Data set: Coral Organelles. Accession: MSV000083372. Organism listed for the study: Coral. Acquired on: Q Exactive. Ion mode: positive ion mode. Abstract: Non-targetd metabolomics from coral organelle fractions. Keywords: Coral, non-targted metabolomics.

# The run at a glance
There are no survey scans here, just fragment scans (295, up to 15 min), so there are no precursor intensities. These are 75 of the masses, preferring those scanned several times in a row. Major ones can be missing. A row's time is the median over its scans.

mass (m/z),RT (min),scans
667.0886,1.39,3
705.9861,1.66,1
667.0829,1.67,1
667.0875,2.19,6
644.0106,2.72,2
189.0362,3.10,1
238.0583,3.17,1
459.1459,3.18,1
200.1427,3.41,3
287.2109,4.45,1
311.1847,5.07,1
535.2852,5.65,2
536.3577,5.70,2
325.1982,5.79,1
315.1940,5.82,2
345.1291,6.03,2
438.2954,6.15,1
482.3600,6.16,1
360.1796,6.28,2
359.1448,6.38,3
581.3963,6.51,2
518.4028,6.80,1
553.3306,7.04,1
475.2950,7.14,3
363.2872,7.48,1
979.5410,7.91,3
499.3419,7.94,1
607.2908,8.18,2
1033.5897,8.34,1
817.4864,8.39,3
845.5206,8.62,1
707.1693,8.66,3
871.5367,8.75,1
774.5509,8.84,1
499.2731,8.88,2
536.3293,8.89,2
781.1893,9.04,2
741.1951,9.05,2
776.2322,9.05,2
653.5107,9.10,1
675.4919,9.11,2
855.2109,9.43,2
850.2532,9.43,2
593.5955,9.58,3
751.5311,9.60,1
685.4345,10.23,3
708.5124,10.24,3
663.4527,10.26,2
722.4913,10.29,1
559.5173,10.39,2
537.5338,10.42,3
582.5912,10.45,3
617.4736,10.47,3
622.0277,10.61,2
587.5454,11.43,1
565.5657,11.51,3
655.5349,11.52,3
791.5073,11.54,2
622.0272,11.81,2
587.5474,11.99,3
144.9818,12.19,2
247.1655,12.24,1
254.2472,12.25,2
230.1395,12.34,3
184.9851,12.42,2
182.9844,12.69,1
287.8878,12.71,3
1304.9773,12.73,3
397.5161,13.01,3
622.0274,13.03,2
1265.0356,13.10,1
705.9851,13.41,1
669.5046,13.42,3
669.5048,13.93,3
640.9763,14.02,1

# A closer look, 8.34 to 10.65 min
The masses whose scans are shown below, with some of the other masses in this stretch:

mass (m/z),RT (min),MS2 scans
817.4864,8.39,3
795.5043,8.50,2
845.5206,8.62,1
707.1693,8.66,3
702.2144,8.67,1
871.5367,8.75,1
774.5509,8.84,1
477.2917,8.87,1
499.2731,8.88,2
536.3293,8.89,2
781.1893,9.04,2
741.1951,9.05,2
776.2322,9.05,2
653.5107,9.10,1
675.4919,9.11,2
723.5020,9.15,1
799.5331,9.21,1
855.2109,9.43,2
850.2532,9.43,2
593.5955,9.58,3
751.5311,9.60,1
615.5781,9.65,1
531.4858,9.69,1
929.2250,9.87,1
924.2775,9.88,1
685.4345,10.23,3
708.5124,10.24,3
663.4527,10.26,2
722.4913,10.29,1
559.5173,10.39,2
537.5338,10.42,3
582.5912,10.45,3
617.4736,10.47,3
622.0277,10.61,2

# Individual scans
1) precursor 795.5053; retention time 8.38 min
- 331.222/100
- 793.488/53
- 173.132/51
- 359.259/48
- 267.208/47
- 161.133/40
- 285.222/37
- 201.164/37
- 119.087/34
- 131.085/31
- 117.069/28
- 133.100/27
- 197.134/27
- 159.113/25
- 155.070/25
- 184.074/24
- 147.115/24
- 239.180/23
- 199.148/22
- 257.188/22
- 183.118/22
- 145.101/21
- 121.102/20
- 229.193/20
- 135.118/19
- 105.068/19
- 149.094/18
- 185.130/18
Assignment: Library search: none. Formula: undetermined. Fragments with one fitting formula: 173.132 C13H17+, 161.133 C12H17+, 159.113 C7H15N2O2+, 155.070 C8H11O3+, 145.101 C11H13+.

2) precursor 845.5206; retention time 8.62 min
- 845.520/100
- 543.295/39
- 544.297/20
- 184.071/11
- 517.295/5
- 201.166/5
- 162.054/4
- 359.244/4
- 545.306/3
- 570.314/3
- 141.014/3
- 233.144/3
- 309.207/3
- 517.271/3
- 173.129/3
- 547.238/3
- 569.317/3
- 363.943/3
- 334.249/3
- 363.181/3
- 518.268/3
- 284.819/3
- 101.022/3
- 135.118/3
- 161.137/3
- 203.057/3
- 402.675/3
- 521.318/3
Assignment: Ion formula probably C49H74NaO10+. This scan alone may not settle the call.
Assigned peaks:
  845.520 C49H74NaO10+ (precursor)
  517.295 C33H41O5+
  363.181 C20H27O6+
  359.244 C19H35O6+
  309.207 C18H29O4+
  101.022 C2H6NaO3+

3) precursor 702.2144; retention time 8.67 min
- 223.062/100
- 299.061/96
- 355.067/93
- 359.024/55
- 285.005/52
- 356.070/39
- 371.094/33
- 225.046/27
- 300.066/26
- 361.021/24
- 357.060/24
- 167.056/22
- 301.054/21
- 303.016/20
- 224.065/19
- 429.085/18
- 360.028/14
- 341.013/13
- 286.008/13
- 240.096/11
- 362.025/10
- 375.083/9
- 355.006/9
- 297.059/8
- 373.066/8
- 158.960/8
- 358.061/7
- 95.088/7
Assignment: Likely siloxane background ion.

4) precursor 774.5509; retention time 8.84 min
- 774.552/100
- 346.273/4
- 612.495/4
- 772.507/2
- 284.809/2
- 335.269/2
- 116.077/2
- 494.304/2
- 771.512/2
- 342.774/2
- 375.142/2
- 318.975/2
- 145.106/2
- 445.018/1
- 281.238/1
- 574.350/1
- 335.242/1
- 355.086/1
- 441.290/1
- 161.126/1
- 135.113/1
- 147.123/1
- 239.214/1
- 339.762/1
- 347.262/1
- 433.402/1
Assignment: Ion formula probably C43H77NNaO9+. This scan alone may not settle the call.

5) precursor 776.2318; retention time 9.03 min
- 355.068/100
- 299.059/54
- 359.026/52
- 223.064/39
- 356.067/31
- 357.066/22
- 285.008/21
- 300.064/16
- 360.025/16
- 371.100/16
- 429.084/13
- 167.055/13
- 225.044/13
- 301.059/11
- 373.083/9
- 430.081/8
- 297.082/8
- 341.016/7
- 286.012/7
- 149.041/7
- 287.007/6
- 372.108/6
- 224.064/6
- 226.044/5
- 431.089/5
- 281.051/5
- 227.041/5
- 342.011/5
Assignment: Likely siloxane background ion.

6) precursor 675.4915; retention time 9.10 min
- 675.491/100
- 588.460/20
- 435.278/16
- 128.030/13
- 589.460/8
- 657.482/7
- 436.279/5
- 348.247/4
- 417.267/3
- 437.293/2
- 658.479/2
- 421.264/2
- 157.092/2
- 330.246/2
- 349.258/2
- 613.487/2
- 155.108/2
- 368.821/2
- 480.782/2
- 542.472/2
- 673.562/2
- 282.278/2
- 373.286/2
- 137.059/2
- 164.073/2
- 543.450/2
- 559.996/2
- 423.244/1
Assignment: Ion formula C37H68N2NaO7+; adduct and structure open. This scan alone may not settle the call.

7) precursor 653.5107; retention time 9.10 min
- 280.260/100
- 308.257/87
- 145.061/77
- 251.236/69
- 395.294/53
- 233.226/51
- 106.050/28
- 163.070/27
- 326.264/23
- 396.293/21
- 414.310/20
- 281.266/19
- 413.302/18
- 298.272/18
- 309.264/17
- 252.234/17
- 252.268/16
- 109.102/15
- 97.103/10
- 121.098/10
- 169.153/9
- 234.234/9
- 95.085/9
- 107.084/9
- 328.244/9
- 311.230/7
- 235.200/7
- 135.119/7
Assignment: Ion formula C37H69N2O7+; adduct and structure open. This scan alone may not settle the call.

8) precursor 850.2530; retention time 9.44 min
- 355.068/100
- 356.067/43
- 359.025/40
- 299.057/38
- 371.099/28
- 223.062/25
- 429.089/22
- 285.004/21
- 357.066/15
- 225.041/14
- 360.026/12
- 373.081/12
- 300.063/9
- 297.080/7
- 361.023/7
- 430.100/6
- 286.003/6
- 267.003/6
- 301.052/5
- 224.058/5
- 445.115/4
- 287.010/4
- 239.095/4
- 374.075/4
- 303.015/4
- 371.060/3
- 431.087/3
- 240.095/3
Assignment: Likely siloxane background ion.

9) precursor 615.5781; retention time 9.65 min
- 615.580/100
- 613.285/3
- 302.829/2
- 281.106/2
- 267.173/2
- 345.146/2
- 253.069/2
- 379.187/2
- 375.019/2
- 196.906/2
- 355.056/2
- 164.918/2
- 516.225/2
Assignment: Ion formula probably C38H76N2NaO2+. Another ion of the same compound would help confirm this.

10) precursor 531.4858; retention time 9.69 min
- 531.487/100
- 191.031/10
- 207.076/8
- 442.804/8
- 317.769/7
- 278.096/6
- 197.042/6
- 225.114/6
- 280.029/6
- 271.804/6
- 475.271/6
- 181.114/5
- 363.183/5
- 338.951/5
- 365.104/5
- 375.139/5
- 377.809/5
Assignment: Ion formula C32H64N2NaO2+; adduct and structure open. Another ion of the same compound would help confirm this.

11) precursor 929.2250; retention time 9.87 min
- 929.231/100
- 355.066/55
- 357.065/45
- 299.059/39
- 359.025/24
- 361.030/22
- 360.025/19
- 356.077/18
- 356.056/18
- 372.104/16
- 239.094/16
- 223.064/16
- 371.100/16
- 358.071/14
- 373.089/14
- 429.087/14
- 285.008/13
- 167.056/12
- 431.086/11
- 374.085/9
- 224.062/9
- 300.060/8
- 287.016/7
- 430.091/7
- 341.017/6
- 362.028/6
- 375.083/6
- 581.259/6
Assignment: Likely siloxane background ion.

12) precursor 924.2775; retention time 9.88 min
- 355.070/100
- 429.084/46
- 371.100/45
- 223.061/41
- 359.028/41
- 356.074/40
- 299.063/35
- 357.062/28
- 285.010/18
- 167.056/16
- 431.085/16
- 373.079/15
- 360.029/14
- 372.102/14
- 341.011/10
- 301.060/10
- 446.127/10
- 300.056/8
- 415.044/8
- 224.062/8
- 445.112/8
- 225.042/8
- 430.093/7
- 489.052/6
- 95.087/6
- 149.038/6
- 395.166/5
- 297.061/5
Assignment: Likely siloxane background ion.

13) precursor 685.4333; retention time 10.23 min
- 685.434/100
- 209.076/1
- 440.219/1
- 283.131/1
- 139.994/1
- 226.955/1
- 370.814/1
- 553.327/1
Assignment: Ion formula probably C42H63NaO4P+. Another ion of the same compound would help confirm this.

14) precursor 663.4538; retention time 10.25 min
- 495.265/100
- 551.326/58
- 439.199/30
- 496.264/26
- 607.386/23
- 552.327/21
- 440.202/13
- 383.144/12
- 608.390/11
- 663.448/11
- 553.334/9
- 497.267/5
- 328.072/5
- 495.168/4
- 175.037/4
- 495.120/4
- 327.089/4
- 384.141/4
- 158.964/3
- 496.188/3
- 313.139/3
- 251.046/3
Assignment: [M+H]+, C42H63O4P, CC(C)(C)c1ccc(OP(=O)(Oc2ccc(C(C)(C)C)cc2C(C)(C)C)Oc2ccc(C(C)(C)C)cc2C(C)(C)C)c(C(C)(C)C)c1, Tris(2,4-di-tert-butylphenyl)phosphate [level 2]. Belongs to Organic phosphoric acids and derivatives.
Assigned peaks:
  663.448 C42H64O4P+ (precursor)
  495.265 C30H40O4P+ (C12H24 lost)

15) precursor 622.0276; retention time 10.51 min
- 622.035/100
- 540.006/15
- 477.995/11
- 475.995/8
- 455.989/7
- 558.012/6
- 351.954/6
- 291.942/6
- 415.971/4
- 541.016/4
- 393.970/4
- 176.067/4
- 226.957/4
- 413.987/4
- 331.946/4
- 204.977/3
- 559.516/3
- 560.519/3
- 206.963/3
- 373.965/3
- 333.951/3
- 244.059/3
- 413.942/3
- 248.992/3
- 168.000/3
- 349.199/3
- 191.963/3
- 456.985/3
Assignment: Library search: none. Formula: undetermined. Losses from the precursor: CH2O2 + H2O to 558.012.

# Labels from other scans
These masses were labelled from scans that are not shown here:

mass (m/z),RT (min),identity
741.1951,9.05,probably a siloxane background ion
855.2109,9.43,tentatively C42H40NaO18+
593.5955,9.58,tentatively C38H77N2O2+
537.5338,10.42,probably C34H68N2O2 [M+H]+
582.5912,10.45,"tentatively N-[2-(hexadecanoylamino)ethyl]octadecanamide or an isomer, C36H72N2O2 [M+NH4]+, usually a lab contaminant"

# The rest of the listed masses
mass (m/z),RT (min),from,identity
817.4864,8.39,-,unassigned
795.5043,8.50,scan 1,unassigned
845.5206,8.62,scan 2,tentatively C49H74NaO10+
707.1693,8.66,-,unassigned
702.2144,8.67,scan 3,probably a siloxane background ion
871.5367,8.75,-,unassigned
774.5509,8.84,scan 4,tentatively C43H77NNaO9+
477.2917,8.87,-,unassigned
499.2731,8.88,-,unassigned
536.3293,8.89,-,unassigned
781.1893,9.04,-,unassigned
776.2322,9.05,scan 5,probably a siloxane background ion
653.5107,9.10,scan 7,probably C37H69N2O7+
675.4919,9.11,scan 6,probably C37H68N2NaO7+
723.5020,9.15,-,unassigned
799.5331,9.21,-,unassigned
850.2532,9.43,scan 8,probably a siloxane background ion
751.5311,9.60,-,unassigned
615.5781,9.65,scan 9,tentatively C38H76N2NaO2+
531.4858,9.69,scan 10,probably C32H64N2NaO2+
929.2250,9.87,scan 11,probably a siloxane background ion
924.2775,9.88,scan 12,probably a siloxane background ion
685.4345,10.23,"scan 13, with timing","probably [M+Na]+ of the molecule that gives 663.4527 (putatively Tris(2,4-di-tert-butylphenyl)phosphate), usually a lab contaminant"
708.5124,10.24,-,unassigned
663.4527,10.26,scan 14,"putatively Tris(2,4-di-tert-butylphenyl)phosphate, C42H63O4P [M+H]+, usually a lab contaminant"
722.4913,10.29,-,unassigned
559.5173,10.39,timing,probably [M+Na]+ of the molecule that gives 537.5338 (C34H68N2O2)
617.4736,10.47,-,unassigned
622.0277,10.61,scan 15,unassigned

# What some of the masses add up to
- At 10.26 min, 2 masses probably come from one molecule, putatively Tris(2,4-di-tert-butylphenyl)phosphate (C42H63O4P), usually a lab contaminant: 663.4527 [M+H]+ and 685.4345 [M+Na]+.
- At 10.42 min, 2 masses probably come from one molecule, C34H68N2O2: 537.5338 [M+H]+ and 559.5173 [M+Na]+.